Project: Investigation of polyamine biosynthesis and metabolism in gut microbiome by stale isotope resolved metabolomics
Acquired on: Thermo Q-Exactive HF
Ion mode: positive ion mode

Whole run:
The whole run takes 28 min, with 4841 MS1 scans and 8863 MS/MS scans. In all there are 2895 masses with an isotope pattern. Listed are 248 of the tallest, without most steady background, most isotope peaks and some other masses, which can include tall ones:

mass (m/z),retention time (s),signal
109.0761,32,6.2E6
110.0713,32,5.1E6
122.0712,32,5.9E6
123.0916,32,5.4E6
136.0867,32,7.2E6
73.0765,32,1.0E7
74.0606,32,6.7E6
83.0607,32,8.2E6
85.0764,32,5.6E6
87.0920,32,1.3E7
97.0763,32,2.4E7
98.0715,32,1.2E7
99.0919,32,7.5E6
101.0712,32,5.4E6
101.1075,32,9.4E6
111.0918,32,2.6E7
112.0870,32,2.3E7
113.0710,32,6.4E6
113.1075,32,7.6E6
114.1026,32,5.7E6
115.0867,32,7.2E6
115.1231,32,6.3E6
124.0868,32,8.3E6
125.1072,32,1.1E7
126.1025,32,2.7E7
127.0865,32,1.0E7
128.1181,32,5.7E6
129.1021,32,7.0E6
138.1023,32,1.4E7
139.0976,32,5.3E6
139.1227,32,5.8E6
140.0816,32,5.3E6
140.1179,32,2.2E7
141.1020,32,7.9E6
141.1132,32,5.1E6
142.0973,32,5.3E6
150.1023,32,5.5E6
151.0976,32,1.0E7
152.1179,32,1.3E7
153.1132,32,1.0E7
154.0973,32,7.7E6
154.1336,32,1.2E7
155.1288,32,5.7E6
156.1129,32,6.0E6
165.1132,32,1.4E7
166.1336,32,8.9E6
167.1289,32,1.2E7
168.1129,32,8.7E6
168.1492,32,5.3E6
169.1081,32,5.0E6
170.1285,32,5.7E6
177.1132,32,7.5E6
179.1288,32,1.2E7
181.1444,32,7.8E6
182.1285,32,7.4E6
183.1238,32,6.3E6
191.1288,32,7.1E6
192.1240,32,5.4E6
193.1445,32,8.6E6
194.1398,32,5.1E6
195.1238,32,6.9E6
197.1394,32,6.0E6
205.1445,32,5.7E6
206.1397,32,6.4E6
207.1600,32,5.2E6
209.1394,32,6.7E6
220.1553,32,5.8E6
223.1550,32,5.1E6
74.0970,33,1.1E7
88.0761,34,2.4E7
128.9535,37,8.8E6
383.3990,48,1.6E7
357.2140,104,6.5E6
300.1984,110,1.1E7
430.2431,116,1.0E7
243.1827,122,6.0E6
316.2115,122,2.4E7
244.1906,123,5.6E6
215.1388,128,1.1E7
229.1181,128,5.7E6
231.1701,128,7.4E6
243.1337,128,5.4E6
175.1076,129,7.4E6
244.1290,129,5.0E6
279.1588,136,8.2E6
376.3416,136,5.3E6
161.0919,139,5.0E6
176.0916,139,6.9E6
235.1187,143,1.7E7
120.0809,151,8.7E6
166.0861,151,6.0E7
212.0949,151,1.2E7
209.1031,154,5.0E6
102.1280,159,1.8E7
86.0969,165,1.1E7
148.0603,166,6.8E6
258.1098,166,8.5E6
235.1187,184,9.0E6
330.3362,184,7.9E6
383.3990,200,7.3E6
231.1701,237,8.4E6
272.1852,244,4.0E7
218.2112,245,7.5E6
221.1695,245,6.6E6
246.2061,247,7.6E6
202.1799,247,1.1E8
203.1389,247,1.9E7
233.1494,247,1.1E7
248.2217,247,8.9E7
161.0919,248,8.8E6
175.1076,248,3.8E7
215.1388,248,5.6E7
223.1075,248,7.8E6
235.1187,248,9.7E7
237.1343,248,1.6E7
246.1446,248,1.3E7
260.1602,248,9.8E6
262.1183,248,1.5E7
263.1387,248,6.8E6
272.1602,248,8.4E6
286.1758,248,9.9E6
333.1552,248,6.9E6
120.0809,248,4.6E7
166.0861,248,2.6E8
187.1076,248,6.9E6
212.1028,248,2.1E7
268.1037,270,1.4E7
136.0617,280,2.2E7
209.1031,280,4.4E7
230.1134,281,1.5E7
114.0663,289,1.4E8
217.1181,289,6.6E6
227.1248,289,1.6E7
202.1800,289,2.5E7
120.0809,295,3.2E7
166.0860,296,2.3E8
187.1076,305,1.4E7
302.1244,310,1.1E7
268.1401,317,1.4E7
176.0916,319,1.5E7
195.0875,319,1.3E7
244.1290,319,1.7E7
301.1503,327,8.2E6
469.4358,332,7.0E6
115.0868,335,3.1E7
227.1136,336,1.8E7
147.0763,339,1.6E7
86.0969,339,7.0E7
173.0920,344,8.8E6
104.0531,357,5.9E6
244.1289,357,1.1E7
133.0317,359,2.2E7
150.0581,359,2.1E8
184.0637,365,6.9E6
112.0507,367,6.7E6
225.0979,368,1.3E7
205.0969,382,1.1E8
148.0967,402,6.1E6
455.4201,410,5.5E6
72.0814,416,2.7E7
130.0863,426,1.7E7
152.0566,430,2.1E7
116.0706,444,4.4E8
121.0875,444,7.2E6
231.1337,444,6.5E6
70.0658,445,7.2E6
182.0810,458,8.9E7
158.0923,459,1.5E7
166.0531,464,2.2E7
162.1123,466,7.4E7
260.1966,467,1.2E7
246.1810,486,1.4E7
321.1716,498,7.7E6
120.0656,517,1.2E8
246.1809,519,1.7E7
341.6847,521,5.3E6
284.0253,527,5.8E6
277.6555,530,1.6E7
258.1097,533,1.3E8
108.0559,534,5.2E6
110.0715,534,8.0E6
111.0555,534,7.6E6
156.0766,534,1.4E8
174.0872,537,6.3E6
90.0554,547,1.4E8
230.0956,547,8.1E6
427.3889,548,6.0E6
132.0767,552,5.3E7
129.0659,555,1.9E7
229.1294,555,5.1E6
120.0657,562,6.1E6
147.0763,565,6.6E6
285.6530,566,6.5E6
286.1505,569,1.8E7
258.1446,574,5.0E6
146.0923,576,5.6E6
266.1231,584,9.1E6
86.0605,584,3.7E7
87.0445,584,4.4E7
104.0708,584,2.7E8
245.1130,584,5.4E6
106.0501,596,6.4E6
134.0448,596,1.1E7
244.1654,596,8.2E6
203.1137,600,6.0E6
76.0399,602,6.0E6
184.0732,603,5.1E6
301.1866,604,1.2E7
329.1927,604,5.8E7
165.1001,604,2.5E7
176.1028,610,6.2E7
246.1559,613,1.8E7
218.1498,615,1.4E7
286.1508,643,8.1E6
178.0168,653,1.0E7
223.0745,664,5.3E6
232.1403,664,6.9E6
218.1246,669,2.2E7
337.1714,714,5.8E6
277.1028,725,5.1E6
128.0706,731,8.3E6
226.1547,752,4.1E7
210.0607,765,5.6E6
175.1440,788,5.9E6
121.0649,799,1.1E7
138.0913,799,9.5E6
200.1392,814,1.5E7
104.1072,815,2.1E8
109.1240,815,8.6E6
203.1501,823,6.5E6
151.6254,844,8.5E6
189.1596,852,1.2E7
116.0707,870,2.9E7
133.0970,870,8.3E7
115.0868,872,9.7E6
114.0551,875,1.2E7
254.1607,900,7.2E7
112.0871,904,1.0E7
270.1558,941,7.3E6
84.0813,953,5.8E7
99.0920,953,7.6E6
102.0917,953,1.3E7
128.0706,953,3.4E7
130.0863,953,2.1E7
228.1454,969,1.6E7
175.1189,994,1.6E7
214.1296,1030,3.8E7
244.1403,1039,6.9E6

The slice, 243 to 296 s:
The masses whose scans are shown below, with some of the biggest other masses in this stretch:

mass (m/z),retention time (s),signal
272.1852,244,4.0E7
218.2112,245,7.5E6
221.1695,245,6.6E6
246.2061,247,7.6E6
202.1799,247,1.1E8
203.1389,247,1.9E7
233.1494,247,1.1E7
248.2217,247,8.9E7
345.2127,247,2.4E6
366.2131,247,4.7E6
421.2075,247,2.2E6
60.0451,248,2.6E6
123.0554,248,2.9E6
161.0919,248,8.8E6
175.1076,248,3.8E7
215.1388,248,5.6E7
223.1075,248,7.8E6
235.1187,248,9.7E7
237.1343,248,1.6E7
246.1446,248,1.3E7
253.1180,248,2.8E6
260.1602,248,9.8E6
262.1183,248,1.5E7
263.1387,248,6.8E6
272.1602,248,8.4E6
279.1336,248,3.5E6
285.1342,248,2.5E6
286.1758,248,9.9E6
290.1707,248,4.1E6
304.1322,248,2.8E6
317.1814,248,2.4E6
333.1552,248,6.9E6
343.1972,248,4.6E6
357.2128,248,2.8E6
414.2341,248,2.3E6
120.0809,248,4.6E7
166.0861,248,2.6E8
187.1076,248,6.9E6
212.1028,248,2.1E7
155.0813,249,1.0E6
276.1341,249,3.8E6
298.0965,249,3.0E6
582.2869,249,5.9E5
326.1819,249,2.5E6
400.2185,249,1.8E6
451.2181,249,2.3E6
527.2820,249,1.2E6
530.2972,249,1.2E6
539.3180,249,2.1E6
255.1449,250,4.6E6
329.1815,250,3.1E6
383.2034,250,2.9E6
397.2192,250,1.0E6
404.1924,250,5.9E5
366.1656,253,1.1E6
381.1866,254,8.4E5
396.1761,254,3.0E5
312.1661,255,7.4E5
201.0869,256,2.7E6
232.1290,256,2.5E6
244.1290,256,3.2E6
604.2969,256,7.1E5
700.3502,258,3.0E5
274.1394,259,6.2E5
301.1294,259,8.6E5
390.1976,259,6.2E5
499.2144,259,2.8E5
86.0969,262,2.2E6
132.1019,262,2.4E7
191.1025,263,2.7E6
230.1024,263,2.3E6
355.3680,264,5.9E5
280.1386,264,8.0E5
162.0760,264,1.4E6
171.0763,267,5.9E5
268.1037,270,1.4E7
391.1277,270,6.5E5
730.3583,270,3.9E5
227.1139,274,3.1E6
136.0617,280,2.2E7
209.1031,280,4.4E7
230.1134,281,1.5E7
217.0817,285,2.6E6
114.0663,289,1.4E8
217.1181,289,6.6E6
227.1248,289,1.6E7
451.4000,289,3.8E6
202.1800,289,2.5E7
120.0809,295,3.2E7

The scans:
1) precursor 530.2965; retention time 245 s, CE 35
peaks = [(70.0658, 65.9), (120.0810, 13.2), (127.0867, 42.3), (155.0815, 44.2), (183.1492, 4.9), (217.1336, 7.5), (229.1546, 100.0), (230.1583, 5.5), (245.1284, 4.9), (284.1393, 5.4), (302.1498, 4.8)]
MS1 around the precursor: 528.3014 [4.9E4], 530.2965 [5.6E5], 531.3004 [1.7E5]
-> Tentatively CCC(C)C(NC(=O)C1CCCN1C(=O)C(Cc1ccccc1)NC(=O)C1CCCN1C(=O)CN)C(=O)O or a related isomer (C27H39N5O6, [M+H]+). Estimated probability 0.53. Likely class: Polypeptides.
Peak formulas, by exact mass:
  70.0658: C4H8N+
  120.0810: C8H10N+
  127.0867: C6H11N2O+
  155.0815: C7H11N2O2+
  183.1492: C10H19N2O+
  217.1336: C13H17N2O+
  229.1546: C11H21N2O3+
  245.1284: C14H17N2O2+
  284.1393: C16H18N3O2+
  302.1498: C16H20N3O3+
Ranked candidates for C27H39N5O6 [M+H]+:
  CCC(C)C(NC(=O)C1CCCN1C(=O)C(Cc1ccccc1)NC(=O)C1CCCN1C(=O)CN)C(=O)O 0.39
  CC(C)CC(NC(=O)C1CCCN1C(=O)C(Cc1ccccc1)NC(=O)C1CCCN1C(=O)CN)C(=O)O 0.21
  other 0.40

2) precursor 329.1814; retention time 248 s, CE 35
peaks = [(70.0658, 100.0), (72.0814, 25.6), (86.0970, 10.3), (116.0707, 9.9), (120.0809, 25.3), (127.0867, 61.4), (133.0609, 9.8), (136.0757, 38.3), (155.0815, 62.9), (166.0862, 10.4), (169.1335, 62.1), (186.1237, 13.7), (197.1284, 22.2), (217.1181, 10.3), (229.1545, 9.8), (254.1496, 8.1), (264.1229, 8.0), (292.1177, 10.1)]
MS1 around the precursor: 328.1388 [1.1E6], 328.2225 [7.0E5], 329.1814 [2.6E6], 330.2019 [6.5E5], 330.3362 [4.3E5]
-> Ion C14H25N4O5+, likely [M+H]+ of C14H24N4O5; structure open. Estimated probability 0.98. Likely class: Polypeptides.
Peak formulas, by exact mass:
  70.0658: C4H8N+
  72.0814: C4H10N+
  86.0970: C5H12N+
  116.0707: C5H10NO2+
  120.0809: C8H10N+
  127.0867: C6H11N2O+
  133.0609: C4H9N2O3+
  136.0757: C8H10NO+
  155.0815: C7H11N2O2+
  166.0862: C9H12NO2+
  169.1335: C9H17N2O+
  186.1237: C8H16N3O2+
  197.1284: C10H17N2O2+
  217.1181: C9H17N2O4+
  229.1545: C11H21N2O3+
  254.1496: C12H20N3O3+ loss of C2H5NO2

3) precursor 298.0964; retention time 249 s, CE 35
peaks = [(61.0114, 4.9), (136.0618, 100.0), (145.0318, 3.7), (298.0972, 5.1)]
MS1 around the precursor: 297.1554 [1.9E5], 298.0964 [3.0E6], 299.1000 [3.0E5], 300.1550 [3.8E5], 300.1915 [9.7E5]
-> 5'-methylthioadenosine, C11H15N5O3S, [M+H]+, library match (level 2). SMILES c1nc(N)c2ncn(C3OC(CSC)C(O)C3O)c2n1. Belongs to 5-deoxyribonucleosides.
Peak formulas, by exact mass:
  61.0114: C2H5S+
  136.0618: C5H6N5+ protonated adenine
  145.0318: C6H9O2S+
  298.0972: C11H16N5O3S+ precursor

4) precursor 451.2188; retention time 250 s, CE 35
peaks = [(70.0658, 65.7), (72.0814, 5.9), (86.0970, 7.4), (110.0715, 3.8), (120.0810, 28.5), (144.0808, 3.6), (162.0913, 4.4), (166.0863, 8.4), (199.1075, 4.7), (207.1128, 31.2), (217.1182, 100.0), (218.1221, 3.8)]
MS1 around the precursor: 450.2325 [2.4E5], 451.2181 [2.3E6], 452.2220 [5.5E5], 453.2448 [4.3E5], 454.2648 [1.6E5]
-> The ion is C21H31N4O7+. Estimated probability 0.99. Likely class: Polypeptides.
Peak formulas, by exact mass:
  70.0658: C4H8N+
  72.0814: C4H10N+
  86.0970: C5H12N+
  120.0810: C8H10N+
  162.0913: C10H12NO+
  166.0863: C9H12NO2+
  199.1075: C9H15N2O3+
  207.1128: C11H15N2O2+
  217.1182: C9H17N2O4+

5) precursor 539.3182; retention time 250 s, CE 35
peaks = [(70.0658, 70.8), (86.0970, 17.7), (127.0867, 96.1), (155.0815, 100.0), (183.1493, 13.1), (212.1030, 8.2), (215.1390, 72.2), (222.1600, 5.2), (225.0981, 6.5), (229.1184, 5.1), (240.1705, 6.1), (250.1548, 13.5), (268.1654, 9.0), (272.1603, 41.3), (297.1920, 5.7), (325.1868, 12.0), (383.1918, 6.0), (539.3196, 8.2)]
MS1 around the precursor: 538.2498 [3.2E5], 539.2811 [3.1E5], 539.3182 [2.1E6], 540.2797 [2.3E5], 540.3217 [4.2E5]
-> Ion C25H43N6O7+, likely [M+H]+ of C25H42N6O7; structure open. Estimated probability 0.96. Likely class: Polypeptides.
Peak formulas, by exact mass:
  70.0658: C4H8N+
  86.0970: C5H12N+
  127.0867: C6H11N2O+
  155.0815: C7H11N2O2+
  183.1493: C10H19N2O+
  212.1030: C9H14N3O3+
  215.1390: C10H19N2O3+
  222.1600: C12H20N3O+
  229.1184: C10H17N2O4+
  240.1705: C12H22N3O2+
  250.1548: C13H20N3O2+
  268.1654: C13H22N3O3+
  272.1603: C12H22N3O4+
  325.1868: C15H25N4O4+
  539.3196: C25H43N6O7+ precursor
Ranked candidates for C25H42N6O7 [M+H]+:
  CCC(C)C(NC(=O)C1CCCN1C(=O)CN)C(=O)NCC(=O)N1CCCC1C(=O)NC(C(=O)O)C(C)C 0.25
  CC(C)CC(NC(=O)C1CCCN1C(=O)CN)C(=O)NCC(=O)N1CCCC1C(=O)NC(C(=O)O)C(C)C (in silico) 0.06
  other 0.69

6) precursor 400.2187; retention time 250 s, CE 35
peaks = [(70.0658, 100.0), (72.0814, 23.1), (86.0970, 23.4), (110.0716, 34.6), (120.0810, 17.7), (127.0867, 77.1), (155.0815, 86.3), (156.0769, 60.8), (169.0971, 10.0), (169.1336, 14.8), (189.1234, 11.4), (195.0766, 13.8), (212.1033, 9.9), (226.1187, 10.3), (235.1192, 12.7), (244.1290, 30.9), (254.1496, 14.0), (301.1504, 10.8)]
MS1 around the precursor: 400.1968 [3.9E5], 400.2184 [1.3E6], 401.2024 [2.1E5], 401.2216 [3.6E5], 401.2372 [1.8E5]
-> Ion C17H30N5O6+, likely [M+H]+ of C17H29N5O6; structure open. Estimated probability 0.94. Likely class: Polypeptides.
Peak formulas, by exact mass:
  70.0658: C4H8N+
  72.0814: C4H10N+
  86.0970: C5H12N+
  110.0716: C5H8N3+
  120.0810: C8H10N+
  127.0867: C6H11N2O+
  155.0815: C7H11N2O2+
  156.0769: C6H10N3O2+
  169.0971: C8H13N2O2+
  169.1336: C9H17N2O+
  189.1234: C8H17N2O3+
  195.0766: C9H11N2O3+
  212.1033: C9H14N3O3+
  226.1187: C10H16N3O3+
  235.1192: C11H15N4O2+
  244.1290: C10H18N3O4+
  254.1496: C12H20N3O3+
  301.1504: C12H21N4O5+ loss of C5H9NO

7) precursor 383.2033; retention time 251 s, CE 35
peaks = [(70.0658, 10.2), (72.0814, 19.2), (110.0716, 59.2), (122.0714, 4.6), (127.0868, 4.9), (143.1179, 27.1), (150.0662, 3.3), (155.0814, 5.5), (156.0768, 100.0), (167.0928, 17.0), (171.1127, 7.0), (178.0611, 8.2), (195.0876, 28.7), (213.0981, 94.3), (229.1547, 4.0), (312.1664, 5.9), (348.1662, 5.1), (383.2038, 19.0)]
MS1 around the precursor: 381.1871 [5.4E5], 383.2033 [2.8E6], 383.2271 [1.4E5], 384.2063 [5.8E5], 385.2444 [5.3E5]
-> Ion C16H27N6O5+, likely [M+H]+ of C16H26N6O5; structure open. Estimated probability 1.00. Likely class: Polypeptides.
Peak formulas, by exact mass:
  70.0658: C4H8N+
  72.0814: C4H10N+
  110.0716: C5H8N3+
  122.0714: C6H8N3+
  127.0868: C6H11N2O+
  143.1179: C7H15N2O+
  155.0814: C7H11N2O2+
  156.0768: C6H10N3O2+
  171.1127: C8H15N2O2+
  178.0611: C8H8N3O2+
  195.0876: C8H11N4O2+
  213.0981: C8H13N4O3+
  229.1547: C11H21N2O3+
  312.1664: C13H22N5O4+ loss of C3H5NO
  383.2038: C16H27N6O5+ precursor
Ranked candidates for C16H26N6O5 [M+H]+:
  CC(N)C(=O)NC(C(=O)NCC(=O)NC(Cc1cnc[nH]1)C(=O)O)C(C)C (in silico) 0.18
  other 0.82

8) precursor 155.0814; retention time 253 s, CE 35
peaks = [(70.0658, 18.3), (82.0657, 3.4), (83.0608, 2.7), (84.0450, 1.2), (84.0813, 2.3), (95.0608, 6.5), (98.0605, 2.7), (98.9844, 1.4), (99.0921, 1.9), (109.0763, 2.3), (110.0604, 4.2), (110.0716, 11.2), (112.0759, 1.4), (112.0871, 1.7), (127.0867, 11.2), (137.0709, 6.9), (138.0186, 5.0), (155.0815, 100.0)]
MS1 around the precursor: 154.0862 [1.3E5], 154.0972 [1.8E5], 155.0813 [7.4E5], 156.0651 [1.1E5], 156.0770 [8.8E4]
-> Appears at about the same time as scan 1, whose fragments include this mass, so it may be a piece formed before the scan. Going by this scan only: The ion is C7H11N2O2+. May be an in-source fragment. Estimated probability 1.00.
Peak formulas, by exact mass:
  70.0658: C4H8N+ loss of C3H3NO2
  82.0657: C5H8N+ loss of C2H3NO2
  83.0608: C4H7N2+ loss of C3H4O2
  84.0450: C4H6NO+ loss of C3H5NO
  84.0813: C5H10N+ loss of C2HNO2
  95.0608: C5H7N2+ loss of C2H4O2
  98.0605: C5H8NO+ loss of C2H3NO
  99.0921: C5H11N2+ loss of C2O2
  109.0763: C6H9N2+ loss of CH2O2
  110.0604: C6H8NO+ loss of CH3NO
  127.0867: C6H11N2O+ loss of CO
  137.0709: C7H9N2O+ loss of H2O
  155.0815: C7H11N2O2+ precursor

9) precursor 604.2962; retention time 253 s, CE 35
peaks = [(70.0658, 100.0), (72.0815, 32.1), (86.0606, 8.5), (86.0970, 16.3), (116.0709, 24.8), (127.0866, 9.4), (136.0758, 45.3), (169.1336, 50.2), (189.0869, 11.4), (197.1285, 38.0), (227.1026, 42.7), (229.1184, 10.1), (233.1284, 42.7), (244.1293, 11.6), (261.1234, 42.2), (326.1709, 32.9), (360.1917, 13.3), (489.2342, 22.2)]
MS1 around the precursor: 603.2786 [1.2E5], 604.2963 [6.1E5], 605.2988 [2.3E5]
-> Tentatively beta-casochemotide-1, CC(C)C(NC(=O)C1CCCN1C(=O)C(N)Cc1ccc(O)cc1)C(=O)NC(CCC(=O)O)C(=O)N1CCCC1C(=O)O or a related isomer (C29H41N5O9, [M+H]+). Estimated probability 0.58. Likely class: Polypeptides.
Peak formulas, by exact mass:
  70.0658: C4H8N+
  72.0815: C4H10N+
  86.0606: C4H8NO+
  86.0970: C5H12N+
  116.0709: C5H10NO2+
  127.0866: C6H11N2O+
  136.0758: C8H10NO+
  169.1336: C9H17N2O+
  189.0869: C7H13N2O4+
  197.1285: C10H17N2O2+
  227.1026: C10H15N2O4+
  229.1184: C10H17N2O4+
  233.1284: C13H17N2O2+
  244.1293: C10H18N3O4+
  261.1234: C14H17N2O3+
  326.1709: C15H24N3O5+
  360.1917: C19H26N3O4+
  489.2342: C24H33N4O7+

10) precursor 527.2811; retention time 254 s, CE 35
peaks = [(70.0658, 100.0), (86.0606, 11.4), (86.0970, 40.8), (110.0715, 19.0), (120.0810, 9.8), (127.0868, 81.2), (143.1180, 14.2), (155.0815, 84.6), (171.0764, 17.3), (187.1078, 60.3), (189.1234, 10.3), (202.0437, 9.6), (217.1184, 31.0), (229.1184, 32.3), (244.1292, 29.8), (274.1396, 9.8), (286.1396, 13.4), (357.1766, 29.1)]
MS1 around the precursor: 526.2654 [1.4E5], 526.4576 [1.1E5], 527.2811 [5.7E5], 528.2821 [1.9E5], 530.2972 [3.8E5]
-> Ion formula probably C23H39N6O8+. This spectrum alone may not be enough to confirm it. Estimated probability 0.58.
Peak formulas, by exact mass:
  70.0658: C4H8N+
  86.0606: C4H8NO+
  86.0970: C5H12N+
  110.0715: C5H8N3+
  120.0810: C8H10N+
  127.0868: C6H11N2O+
  143.1180: C7H15N2O+
  155.0815: C7H11N2O2+
  171.0764: C7H11N2O3+
  187.1078: C8H15N2O3+
  189.1234: C8H17N2O3+
  217.1184: C9H17N2O4+
  229.1184: C10H17N2O4+
  244.1292: C10H18N3O4+
  274.1396: C11H20N3O5+
  286.1396: C12H20N3O5+
  357.1766: C15H25N4O6+
Ranked candidates for C23H38N6O8 [M+H]+:
  CC(C)C(NC(=O)C(CO)NC(=O)C(CCC(N)=O)NC(=O)C1CCCN1C(=O)C1CCCN1)C(=O)O (in silico) 0.11
  other 0.89

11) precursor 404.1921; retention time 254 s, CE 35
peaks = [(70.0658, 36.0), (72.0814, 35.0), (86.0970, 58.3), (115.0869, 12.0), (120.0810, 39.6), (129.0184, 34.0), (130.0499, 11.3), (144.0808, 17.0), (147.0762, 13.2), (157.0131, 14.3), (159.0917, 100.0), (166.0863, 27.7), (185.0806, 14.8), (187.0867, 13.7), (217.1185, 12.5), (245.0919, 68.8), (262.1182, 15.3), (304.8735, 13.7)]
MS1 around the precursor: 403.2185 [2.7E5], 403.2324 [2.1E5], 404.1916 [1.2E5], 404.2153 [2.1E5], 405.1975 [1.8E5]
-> Fragments with one fitting formula: 159.0917 C10H11N2+, 144.0808 C10H10N+, 130.0499 C5H8NO3+, 129.0184 C5H5O4+, 120.0810 C8H10N+, 115.0869 C5H11N2O+, 86.0970 C5H12N+, 72.0814 C4H10N+, 70.0658 C4H8N+. Commonly read as 159.0917 (tryptophan immonium), 120.0810 (phenylalanine immonium), 86.0970 (leucine or isoleucine immonium), though other structures fit. No formula scored well. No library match. The spectrum may be mixed.

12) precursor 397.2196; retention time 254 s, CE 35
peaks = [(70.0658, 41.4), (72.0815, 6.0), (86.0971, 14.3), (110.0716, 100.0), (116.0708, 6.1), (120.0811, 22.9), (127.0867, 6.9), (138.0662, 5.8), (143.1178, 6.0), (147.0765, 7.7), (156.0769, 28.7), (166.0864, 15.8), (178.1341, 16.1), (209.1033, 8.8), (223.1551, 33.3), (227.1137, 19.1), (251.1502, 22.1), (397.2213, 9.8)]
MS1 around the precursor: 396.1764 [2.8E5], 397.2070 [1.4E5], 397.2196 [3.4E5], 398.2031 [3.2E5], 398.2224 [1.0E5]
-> Ion C17H29N6O5+, likely [M+H]+ of C17H28N6O5; structure open. Estimated probability 0.76.
Peak formulas, by exact mass:
  70.0658: C4H8N+
  72.0815: C4H10N+
  86.0971: C5H12N+
  110.0716: C5H8N3+
  116.0708: C5H10NO2+
  120.0811: C8H10N+
  127.0867: C6H11N2O+
  138.0662: C6H8N3O+
  143.1178: C7H15N2O+
  147.0765: C5H11N2O3+
  156.0769: C6H10N3O2+
  166.0864: C9H12NO2+
  178.1341: C10H16N3+
  209.1033: C9H13N4O2+
  227.1137: C9H15N4O3+
  251.1502: C12H19N4O2+
  397.2213: C17H29N6O5+ precursor

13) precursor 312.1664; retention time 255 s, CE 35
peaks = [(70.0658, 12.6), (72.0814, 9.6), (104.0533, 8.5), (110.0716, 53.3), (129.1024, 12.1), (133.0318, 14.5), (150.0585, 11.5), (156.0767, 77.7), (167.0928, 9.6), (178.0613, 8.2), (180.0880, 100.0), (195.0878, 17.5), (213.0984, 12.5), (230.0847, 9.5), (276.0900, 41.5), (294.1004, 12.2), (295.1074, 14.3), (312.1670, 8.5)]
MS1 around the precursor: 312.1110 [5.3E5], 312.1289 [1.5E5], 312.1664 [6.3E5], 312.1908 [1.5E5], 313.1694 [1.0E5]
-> Fragments with one fitting formula: 167.0928 C7H11N4O+, 156.0767 C6H10N3O2+, 129.1024 C6H13N2O+, 110.0716 C5H8N3+, 72.0814 C4H10N+, 70.0658 C4H8N+. Commonly read as 110.0716 (histidine immonium), though other structures fit. Formula candidates: C13H22N5O4+, score 0.42. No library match. The spectrum may be mixed.

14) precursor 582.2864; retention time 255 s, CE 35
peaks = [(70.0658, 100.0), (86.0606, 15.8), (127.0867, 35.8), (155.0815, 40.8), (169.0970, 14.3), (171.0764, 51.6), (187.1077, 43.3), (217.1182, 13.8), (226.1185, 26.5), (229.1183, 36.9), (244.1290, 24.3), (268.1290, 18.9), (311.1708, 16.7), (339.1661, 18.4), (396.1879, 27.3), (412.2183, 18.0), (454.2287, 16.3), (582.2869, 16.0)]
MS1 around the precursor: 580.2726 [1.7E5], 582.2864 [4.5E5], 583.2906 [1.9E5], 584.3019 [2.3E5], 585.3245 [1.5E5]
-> Fragments with one fitting formula: 171.0764 C7H11N2O3+, 155.0815 C7H11N2O2+, 127.0867 C6H11N2O+, 86.0606 C4H8NO+, 70.0658 C4H8N+. Commonly read as 70.0658 (proline immonium), though other structures fit. Formula candidates: C24H44N3O13+, score 0.11. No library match.

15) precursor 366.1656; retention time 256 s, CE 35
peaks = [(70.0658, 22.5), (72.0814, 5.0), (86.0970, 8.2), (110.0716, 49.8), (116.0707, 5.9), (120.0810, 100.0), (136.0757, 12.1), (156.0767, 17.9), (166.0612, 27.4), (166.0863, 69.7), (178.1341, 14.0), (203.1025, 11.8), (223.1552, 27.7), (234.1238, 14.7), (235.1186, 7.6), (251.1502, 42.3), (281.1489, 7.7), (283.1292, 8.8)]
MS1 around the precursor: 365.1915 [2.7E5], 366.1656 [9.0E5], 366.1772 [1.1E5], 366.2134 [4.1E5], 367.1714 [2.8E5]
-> Ion C17H24N3O6+, likely [M+H]+ of C17H23N3O6; structure open. Estimated probability 0.84.
Peak formulas, by exact mass:
  70.0658: C4H8N+
  72.0814: C4H10N+
  86.0970: C5H12N+
  110.0716: C5H8N3+
  116.0707: C5H10NO2+
  120.0810: C8H10N+
  136.0757: C8H10NO+
  156.0767: C6H10N3O2+
  166.0612: C7H8N3O2+
  166.0863: C9H12NO2+
  178.1341: C10H16N3+
  203.1025: C8H15N2O4+
  234.1238: C12H16N3O2+
  235.1186: C10H19O6+
  283.1292: C13H19N2O5+ loss of C4H5NO

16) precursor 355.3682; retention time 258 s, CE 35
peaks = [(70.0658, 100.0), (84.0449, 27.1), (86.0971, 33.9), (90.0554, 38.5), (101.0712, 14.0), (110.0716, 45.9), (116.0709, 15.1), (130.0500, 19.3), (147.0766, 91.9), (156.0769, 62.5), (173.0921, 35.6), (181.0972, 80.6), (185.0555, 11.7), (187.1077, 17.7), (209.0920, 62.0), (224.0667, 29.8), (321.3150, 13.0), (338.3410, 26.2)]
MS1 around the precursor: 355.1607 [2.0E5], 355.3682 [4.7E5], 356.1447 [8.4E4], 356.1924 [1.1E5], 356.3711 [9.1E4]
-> The ion is C22H47N2O+. This ion alone may not settle the call. Much of the strong signal is not assigned to this ion.

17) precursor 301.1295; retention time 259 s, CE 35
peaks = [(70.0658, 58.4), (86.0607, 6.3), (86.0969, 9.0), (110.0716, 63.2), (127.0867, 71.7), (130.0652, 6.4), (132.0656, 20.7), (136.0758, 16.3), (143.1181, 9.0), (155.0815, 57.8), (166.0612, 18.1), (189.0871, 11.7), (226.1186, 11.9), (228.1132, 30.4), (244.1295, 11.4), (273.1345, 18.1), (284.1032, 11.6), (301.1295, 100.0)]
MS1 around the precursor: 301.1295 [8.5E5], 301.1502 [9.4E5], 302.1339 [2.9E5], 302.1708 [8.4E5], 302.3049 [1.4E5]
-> Ion formula probably C15H17N4O3+. This ion alone may not settle the call. Estimated probability 0.87. The spectrum may be mixed.
Peak formulas, by exact mass:
  70.0658: C4H8N+
  86.0607: C4H8NO+
  86.0969: C5H12N+
  110.0716: C5H8N3+
  127.0867: C6H11N2O+
  130.0652: C9H8N+
  132.0656: C5H10NO3+
  136.0758: C8H10NO+
  155.0815: C7H11N2O2+
  166.0612: C7H8N3O2+
  228.1132: C13H14N3O+ loss of C2H3NO2
  273.1345: C14H17N4O2+ loss of CO
  284.1032: C15H14N3O3+ loss of NH3
  301.1295: C15H17N4O3+ precursor

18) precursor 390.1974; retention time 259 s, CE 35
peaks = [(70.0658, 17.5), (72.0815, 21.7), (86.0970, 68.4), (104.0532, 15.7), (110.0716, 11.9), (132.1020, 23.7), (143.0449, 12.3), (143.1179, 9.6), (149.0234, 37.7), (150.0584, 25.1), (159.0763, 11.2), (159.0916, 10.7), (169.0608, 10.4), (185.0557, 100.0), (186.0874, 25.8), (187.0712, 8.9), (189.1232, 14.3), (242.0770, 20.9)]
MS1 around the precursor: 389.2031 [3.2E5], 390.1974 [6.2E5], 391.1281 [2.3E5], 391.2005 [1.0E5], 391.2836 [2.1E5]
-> Fragments with one fitting formula: 169.0608 C7H9N2O3+, 159.0916 C10H11N2+, 159.0763 C6H11N2O3+, 143.1179 C7H15N2O+, 132.1020 C6H14NO2+, 110.0716 C5H8N3+, 86.0970 C5H12N+, 72.0815 C4H10N+, 70.0658 C4H8N+. Commonly read as 86.0970 (leucine or isoleucine immonium), 70.0658 (proline immonium), though other structures fit. Formula candidates: C17H33N3O3PS+, score 0.30. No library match.

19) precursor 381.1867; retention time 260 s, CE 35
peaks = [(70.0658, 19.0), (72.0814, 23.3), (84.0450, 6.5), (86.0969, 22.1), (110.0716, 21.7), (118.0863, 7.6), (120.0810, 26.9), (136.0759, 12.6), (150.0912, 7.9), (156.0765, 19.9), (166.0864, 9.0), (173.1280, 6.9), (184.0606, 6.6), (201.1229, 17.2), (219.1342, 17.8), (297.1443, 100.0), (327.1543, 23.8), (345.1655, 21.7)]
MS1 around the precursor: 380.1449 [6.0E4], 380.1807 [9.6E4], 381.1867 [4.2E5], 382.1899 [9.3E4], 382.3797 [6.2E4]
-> Ion formula probably C15H29N2O9+. This spectrum alone may not be enough to confirm it. Estimated probability 0.59.
Peak formulas, by exact mass:
  70.0658: C4H8N+
  72.0814: C4H10N+
  84.0450: C4H6NO+
  86.0969: C5H12N+
  118.0863: C5H12NO2+
  120.0810: C8H10N+
  136.0759: C8H10NO+
  150.0912: C9H12NO+
  166.0864: C9H12NO2+
  173.1280: C8H17N2O2+
  184.0606: C8H10NO4+
  201.1229: C9H17N2O3+
  219.1342: C9H19N2O4+
  297.1443: C14H21N2O5+
  345.1655: C15H25N2O7+ loss of 2 H2O

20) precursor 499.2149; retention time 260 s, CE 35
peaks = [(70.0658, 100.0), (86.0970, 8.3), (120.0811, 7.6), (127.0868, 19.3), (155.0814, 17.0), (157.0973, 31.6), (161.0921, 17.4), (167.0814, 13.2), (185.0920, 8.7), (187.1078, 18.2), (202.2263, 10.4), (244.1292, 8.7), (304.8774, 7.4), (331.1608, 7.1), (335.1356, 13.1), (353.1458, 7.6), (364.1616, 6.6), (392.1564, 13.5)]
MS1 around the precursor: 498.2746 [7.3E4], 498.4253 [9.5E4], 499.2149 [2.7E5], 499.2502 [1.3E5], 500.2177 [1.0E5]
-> Ion C20H31N6O9+, likely [M+H]+ of C20H30N6O9; structure open. Estimated probability 0.89. Likely class: Polypeptides.
Peak formulas, by exact mass:
  70.0658: C4H8N+
  86.0970: C5H12N+
  120.0811: C8H10N+
  127.0868: C6H11N2O+
  155.0814: C7H11N2O2+
  157.0973: C7H13N2O2+
  161.0921: C6H13N2O3+
  167.0814: C8H11N2O2+
  185.0920: C8H13N2O3+
  187.1078: C8H15N2O3+
  244.1292: C10H18N3O4+
  353.1458: C15H21N4O6+
  392.1564: C17H22N5O6+
Ranked candidates for C20H30N6O9 [M+H]+:
  CC(NC(=O)CNC(=O)C(CO)NC(=O)C1CCCN1C(=O)CNC(=O)C1CCC(=O)N1)C(=O)O (in silico) 0.20
  other 0.80

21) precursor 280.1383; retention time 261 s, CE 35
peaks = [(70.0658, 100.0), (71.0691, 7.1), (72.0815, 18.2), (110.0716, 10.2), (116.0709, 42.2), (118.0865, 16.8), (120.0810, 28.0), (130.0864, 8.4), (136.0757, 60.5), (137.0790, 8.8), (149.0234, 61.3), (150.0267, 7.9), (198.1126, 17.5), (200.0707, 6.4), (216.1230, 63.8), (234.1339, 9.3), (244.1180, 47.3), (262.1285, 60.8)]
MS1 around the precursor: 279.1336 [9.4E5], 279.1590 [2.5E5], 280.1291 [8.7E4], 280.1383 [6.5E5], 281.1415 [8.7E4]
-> Ion C11H22NO7+, likely [M+H]+ of C11H21NO7; structure open. Estimated probability 0.90. Likely class: Carboxylic acids and derivatives.
Peak formulas, by exact mass:
  70.0658: C4H8N+
  72.0815: C4H10N+
  116.0709: C5H10NO2+
  118.0865: C5H12NO2+
  120.0810: C8H10N+
  130.0864: C6H12NO2+
  136.0757: C8H10NO+
  149.0234: C8H5O3+
  198.1126: C10H16NO3+
  216.1230: C10H18NO4+ loss of CH2O2 + H2O
  234.1339: C10H20NO5+ loss of CH2O2
  244.1180: C11H18NO5+ loss of 2 H2O
  262.1285: C11H20NO6+ loss of H2O
Ranked candidates for C11H21NO7 [M+H]+:
  CC(C)C(NCC(=O)C(O)C(O)C(O)CO)C(=O)O 0.12
  N-(1-Deoxy-1-fructosyl)valine, CC(C)C(NCC1(O)OC(CO)C(O)C1O)C(=O)O 0.08
  N-(1-deoxy-fructopyranos-1-yl)-valine betaine, CC(C)C(NCC1(O)OCC(O)C(O)C1O)C(=O)O 0.06
  CC(C)C(NC(C=O)C(O)C(O)C(O)CO)C(=O)O 0.05
  other 0.69

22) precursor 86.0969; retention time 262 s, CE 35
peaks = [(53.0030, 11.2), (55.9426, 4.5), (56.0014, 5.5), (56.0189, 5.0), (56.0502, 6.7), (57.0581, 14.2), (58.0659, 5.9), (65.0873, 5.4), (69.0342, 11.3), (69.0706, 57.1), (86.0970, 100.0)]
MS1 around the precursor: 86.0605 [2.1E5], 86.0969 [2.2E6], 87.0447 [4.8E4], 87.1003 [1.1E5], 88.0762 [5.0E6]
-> Neutral losses: NH3 to 69.0706, C2H4 to 58.0659. Fragments with one fitting formula: 69.0706 C5H9+. No formula scored well. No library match.

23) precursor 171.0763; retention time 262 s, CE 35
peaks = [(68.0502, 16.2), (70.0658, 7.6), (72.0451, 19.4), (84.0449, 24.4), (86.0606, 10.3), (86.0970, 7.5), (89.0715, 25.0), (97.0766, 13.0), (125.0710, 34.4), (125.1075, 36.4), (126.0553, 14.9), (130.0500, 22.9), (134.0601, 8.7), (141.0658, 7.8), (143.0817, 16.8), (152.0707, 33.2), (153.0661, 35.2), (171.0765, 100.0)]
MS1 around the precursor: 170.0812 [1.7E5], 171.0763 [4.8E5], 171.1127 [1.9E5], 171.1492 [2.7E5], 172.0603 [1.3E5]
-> Ion formula probably C7H11N2O3+. Estimated probability 0.78. The spectrum may be mixed.
Peak formulas, by exact mass:
  68.0502: C4H6N+
  70.0658: C4H8N+
  72.0451: C3H6NO+ loss of C4H5NO2
  84.0449: C4H6NO+ loss of C3H5NO2
  86.0606: C4H8NO+ loss of C3H3NO2
  89.0715: C3H9N2O+ loss of C4H2O2
  97.0766: C5H9N2+ loss of C2H2O3
  125.0710: C6H9N2O+ loss of CH2O2
  126.0553: C6H8NO2+ loss of CH3NO
  130.0500: C5H8NO3+ loss of C2H3N
  141.0658: C6H9N2O2+ loss of CH2O
  143.0817: C6H11N2O2+ loss of CO
  153.0661: C7H9N2O2+ loss of H2O
  171.0765: C7H11N2O3+ precursor

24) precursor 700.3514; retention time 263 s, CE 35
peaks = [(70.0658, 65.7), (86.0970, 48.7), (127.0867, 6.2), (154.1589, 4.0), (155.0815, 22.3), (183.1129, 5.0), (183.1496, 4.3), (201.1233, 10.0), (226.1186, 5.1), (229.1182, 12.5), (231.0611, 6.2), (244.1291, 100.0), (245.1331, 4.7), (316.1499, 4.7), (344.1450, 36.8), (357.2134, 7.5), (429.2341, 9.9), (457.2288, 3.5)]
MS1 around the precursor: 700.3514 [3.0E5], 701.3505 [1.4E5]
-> Ion formula probably C30H50N7O12+. Estimated probability 0.90.
Peak formulas, by exact mass:
  70.0658: C4H8N+
  86.0970: C5H12N+
  127.0867: C6H11N2O+
  154.1589: C10H20N+
  155.0815: C7H11N2O2+
  183.1129: C9H15N2O2+
  183.1496: C10H19N2O+
  201.1233: C9H17N2O3+
  226.1186: C10H16N3O3+
  229.1182: C10H17N2O4+
  231.0611: C8H11N2O6+
  244.1291: C10H18N3O4+

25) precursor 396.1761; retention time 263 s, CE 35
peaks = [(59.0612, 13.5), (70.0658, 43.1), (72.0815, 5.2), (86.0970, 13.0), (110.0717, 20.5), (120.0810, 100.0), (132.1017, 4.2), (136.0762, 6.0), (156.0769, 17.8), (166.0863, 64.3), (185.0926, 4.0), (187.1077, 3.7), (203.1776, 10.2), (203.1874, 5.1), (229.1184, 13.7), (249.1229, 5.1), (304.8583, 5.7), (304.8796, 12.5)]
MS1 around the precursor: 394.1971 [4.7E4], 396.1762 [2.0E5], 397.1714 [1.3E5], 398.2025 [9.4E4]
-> Ion formula probably C18H26N3O7+. This spectrum alone may not be enough to confirm it. Estimated probability 0.77.
Peak formulas, by exact mass:
  59.0612: C2H7N2+
  70.0658: C4H8N+
  72.0815: C4H10N+
  86.0970: C5H12N+
  110.0717: C5H8N3+
  120.0810: C8H10N+
  132.1017: C6H14NO2+
  136.0762: C8H10NO+
  156.0769: C6H10N3O2+
  166.0863: C9H12NO2+
  185.0926: C8H13N2O3+
  229.1184: C10H17N2O4+
Ranked candidates for C18H25N3O7 [M+H]+:
  Val-Asp-Tyr, CC(C)C(N)C(=O)NC(CC(=O)O)C(=O)NC(Cc1ccc(O)cc1)C(=O)O 0.35
  other 0.65

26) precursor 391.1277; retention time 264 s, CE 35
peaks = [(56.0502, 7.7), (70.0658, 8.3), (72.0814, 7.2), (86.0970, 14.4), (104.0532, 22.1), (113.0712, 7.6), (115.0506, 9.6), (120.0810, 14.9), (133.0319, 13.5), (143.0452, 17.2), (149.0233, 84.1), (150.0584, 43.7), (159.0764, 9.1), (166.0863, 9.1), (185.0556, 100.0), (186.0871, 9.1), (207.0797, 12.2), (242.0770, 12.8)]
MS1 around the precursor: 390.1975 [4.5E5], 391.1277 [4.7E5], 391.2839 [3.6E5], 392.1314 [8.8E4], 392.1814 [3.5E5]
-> Fragments with one fitting formula: 159.0764 C6H11N2O3+, 149.0233 C8H5O3+, 143.0452 C5H7N2O3+, 120.0810 C8H10N+, 115.0506 C4H7N2O2+, 113.0712 C5H9N2O+, 86.0970 C5H12N+, 72.0814 C4H10N+, 70.0658 C4H8N+. Commonly read as 149.0233 (phthalate), though other structures fit. Formula candidates: C14H23N4O7S+, score 0.37. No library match.

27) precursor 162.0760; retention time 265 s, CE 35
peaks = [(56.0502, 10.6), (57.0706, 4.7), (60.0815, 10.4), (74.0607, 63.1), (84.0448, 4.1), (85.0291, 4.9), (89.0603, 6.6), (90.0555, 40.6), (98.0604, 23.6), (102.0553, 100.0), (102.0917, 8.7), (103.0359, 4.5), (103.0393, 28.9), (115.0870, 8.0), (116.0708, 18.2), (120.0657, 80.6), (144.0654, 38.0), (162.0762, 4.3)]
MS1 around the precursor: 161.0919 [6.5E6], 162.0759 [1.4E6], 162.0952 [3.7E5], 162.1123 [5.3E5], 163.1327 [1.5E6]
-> Ion C6H12NO4+, likely [M+H]+ of C6H11NO4; structure open. Estimated probability 0.95. Likely class: Carboxylic acids and derivatives.
Peak formulas, by exact mass:
  56.0502: C3H6N+
  57.0706: C4H9+
  60.0815: C3H10N+
  74.0607: C3H8NO+ loss of C3H4O3
  84.0448: C4H6NO+ loss of C2H6O3
  85.0291: C4H5O2+ loss of C2H7NO2
  89.0603: C4H9O2+ loss of C2H3NO2
  90.0555: C3H8NO2+ loss of C3H4O2
  98.0604: C5H8NO+ loss of CH2O2 + H2O
  102.0553: C4H8NO2+ loss of C2H4O2
  103.0393: C4H7O3+ loss of C2H5NO
  116.0708: C5H10NO2+ loss of CH2O2
  120.0657: C4H10NO3+ loss of C2H2O
  144.0654: C6H10NO3+ loss of H2O
  162.0762: C6H12NO4+ precursor
Ranked candidates for C6H11NO4 [M+H]+:
  N-acetyl-threonine, CC(=O)NC(C(=O)O)C(C)O 0.22
  other 0.78

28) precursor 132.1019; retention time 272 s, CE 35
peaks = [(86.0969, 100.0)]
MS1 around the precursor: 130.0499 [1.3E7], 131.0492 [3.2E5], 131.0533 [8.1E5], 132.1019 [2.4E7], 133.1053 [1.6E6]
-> Ion C6H14NO2+, likely [M+H]+ of C6H13NO2; structure open. Estimated probability 0.96. Likely class: Carboxylic acids and derivatives.
Peak formulas, by exact mass:
  86.0969: C5H12N+ loss of CH2O2
Ranked candidates for C6H13NO2 [M+H]+:
  Leucine, CC(C)CC(N)C(=O)O 0.31
  Isoleucine, CCC(C)C(N)C(=O)O 0.05
  other 0.64

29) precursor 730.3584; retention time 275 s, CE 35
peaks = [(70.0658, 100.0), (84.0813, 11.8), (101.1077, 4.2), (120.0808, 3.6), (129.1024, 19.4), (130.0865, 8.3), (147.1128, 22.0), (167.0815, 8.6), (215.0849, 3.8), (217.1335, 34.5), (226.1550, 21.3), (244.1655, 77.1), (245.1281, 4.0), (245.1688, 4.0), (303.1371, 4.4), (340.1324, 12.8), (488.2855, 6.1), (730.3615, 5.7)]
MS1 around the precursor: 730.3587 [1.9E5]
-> Ion C35H52N7O8S+, likely [M+H]+ of C35H51N7O8S; structure open. Estimated probability 0.98. Likely class: Carboxylic acids and derivatives.
Peak formulas, by exact mass:
  70.0658: C4H8N+
  84.0813: C5H10N+
  101.1077: C5H13N2+
  129.1024: C6H13N2O+
  130.0865: C6H12NO2+
  147.1128: C6H15N2O2+
  167.0815: C8H11N2O2+
  217.1335: C13H17N2O+
  226.1550: C11H20N3O2+
  244.1655: C11H22N3O3+
  245.1281: C14H17N2O2+
  730.3615: C35H52N7O8S+ precursor

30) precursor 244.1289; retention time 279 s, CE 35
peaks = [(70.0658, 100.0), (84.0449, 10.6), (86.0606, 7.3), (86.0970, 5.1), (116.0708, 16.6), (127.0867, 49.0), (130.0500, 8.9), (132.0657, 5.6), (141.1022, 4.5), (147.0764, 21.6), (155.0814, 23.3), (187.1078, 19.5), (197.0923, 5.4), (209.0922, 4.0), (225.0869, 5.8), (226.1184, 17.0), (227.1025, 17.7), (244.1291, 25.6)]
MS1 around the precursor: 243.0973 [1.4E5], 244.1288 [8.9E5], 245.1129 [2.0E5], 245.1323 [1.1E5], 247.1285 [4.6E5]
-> The ion is C10H18N3O4+. Estimated probability 1.00.
Peak formulas, by exact mass:
  70.0658: C4H8N+
  84.0449: C4H6NO+
  86.0606: C4H8NO+
  86.0970: C5H12N+
  116.0708: C5H10NO2+
  127.0867: C6H11N2O+
  130.0500: C5H8NO3+
  132.0657: C5H10NO3+
  141.1022: C7H13N2O+
  147.0764: C5H11N2O3+ loss of C5H7NO
  155.0814: C7H11N2O2+ loss of C3H7NO2
  187.1078: C8H15N2O3+ loss of C2H3NO
  197.0923: C9H13N2O3+ loss of CH5NO
  226.1184: C10H16N3O3+ loss of H2O
  227.1025: C10H15N2O4+ loss of NH3
  244.1291: C10H18N3O4+ precursor

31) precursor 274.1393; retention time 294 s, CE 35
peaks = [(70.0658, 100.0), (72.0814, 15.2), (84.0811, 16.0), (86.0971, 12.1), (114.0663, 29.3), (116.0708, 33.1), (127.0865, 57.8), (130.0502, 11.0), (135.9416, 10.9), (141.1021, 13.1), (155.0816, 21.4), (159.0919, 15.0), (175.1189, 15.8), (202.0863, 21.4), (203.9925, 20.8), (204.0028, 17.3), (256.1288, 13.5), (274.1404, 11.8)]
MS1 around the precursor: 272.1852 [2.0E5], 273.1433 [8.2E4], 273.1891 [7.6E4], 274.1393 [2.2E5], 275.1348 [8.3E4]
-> Ion formula probably C11H20N3O5+. Estimated probability 0.83.
Peak formulas, by exact mass:
  70.0658: C4H8N+
  72.0814: C4H10N+
  84.0811: C5H10N+
  86.0971: C5H12N+
  114.0663: C4H8N3O+
  116.0708: C5H10NO2+
  127.0865: C6H11N2O+
  130.0502: C5H8NO3+
  141.1021: C7H13N2O+
  155.0816: C7H11N2O2+
  159.0919: C10H11N2+
  256.1288: C11H18N3O4+ loss of H2O
  274.1404: C11H20N3O5+ precursor
Ranked candidates for C11H19N3O5 [M+H]+:
  Gly-Pro-Thr, CC(O)C(NC(=O)C1CCCN1C(=O)CN)C(=O)O 0.14
  Thr-Pro-Gly, CC(O)C(N)C(=O)N1CCCC1C(=O)NCC(=O)O 0.12
  Pro-Thr-Gly, CC(O)C(NC(=O)C1CCCN1)C(=O)NCC(=O)O 0.03
  other 0.71

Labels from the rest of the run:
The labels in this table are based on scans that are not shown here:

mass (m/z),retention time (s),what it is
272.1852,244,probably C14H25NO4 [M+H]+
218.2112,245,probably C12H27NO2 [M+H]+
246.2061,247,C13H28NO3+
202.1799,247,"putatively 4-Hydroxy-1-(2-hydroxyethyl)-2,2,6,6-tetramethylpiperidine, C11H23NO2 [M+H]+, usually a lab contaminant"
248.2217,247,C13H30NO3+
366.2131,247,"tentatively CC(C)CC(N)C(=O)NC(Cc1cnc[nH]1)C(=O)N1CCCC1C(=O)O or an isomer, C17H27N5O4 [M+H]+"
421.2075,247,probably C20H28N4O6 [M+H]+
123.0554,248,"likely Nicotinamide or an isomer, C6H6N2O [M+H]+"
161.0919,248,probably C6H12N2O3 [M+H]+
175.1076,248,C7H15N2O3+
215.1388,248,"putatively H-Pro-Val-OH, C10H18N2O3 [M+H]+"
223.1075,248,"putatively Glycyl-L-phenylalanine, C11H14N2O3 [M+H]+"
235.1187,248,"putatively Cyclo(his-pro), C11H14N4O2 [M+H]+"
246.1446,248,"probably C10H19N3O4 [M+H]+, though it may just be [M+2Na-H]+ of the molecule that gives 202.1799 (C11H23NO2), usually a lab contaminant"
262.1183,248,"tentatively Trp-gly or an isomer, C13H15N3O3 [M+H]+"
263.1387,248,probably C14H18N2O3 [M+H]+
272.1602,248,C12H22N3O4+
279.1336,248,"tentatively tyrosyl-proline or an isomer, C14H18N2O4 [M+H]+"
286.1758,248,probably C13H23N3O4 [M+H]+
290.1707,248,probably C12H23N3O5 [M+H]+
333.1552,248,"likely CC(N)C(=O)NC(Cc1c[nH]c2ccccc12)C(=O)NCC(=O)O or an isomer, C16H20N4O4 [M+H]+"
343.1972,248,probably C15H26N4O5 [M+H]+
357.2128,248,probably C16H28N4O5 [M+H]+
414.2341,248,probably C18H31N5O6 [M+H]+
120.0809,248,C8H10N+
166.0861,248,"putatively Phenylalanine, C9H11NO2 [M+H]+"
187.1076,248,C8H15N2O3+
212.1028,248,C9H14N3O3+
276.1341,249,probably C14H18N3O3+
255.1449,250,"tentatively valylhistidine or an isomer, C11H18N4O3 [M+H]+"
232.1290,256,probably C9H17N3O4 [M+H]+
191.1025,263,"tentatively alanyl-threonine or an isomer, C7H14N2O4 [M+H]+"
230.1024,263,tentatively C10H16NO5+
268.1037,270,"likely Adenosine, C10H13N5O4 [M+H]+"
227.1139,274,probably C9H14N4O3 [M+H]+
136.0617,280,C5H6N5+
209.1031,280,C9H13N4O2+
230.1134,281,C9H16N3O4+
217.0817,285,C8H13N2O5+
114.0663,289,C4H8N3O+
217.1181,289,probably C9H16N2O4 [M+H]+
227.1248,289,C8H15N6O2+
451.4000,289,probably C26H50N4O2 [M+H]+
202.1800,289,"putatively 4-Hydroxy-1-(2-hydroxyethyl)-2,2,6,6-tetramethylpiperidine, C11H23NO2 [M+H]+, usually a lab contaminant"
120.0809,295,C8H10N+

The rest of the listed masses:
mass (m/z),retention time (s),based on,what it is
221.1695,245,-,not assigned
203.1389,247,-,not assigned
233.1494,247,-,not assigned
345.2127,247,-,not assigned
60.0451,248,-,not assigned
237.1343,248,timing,probably [M+H-H2O]+ of the molecule that gives 255.1449 (tentatively valylhistidine or an isomer)
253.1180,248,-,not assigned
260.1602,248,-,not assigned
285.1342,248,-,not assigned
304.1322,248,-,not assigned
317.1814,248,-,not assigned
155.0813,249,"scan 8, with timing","C7H11N2O2+, probably an in-source fragment of the molecule that gives 530.2972 (C27H39N5O6)"
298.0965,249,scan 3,"putatively 5'-methylthioadenosine, C11H15N5O3S [M+H]+"
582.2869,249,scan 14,not assigned
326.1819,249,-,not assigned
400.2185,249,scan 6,probably C17H29N5O6 [M+H]+
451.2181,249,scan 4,C21H31N4O7+
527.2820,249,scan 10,tentatively C23H39N6O8+
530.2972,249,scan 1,"tentatively CCC(C)C(NC(=O)C1CCCN1C(=O)C(Cc1ccccc1)NC(=O)C1CCCN1C(=O)CN)C(=O)O or an isomer, C27H39N5O6 [M+H]+"
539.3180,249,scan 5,probably C25H42N6O7 [M+H]+
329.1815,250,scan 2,probably C14H24N4O5 [M+H]+
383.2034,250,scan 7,probably C16H26N6O5 [M+H]+
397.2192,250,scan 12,probably C17H28N6O5 [M+H]+
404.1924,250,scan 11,not assigned
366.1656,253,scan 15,probably C17H23N3O6 [M+H]+
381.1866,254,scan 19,tentatively C15H29N2O9+
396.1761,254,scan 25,tentatively C18H26N3O7+
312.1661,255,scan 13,not assigned
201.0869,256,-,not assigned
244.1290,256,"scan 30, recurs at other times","C10H18N3O4+ (perhaps background, or a peak's tail)"
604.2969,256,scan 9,"tentatively beta-casochemotide-1 or an isomer, C29H41N5O9 [M+H]+"
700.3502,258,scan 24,tentatively C30H50N7O12+
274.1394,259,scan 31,tentatively C11H20N3O5+
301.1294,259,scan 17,tentatively C15H17N4O3+ (the spectrum may be mixed)
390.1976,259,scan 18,not assigned
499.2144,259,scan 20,probably C20H30N6O9 [M+H]+
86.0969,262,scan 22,not assigned
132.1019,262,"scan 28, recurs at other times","probably C6H13NO2 [M+H]+ (perhaps background, or a peak's tail)"
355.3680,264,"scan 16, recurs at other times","probably C22H47N2O+ (the spectrum may be mixed) (perhaps background, or a peak's tail)"
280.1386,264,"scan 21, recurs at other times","probably C11H21NO7 [M+H]+ (perhaps background, or a peak's tail)"
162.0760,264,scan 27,probably C6H11NO4 [M+H]+
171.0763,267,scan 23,tentatively C7H11N2O3+ (the spectrum may be mixed)
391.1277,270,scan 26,not assigned
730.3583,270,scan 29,probably C35H51N7O8S [M+H]+

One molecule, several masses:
- At 249 s, 2 masses probably come from one molecule, tentatively CCC(C)C(NC(=O)C1CCCN1C(=O)C(Cc1ccccc1)NC(=O)C1CCCN1C(=O)CN)C(=O)O or an isomer (C27H39N5O6): 530.2972 [M+H]+ and 155.0813 fragment.
- At 250 s, 2 masses probably come from one molecule, tentatively valylhistidine or an isomer (C11H18N4O3): 255.1449 [M+H]+ and 237.1343 [M+H-H2O]+.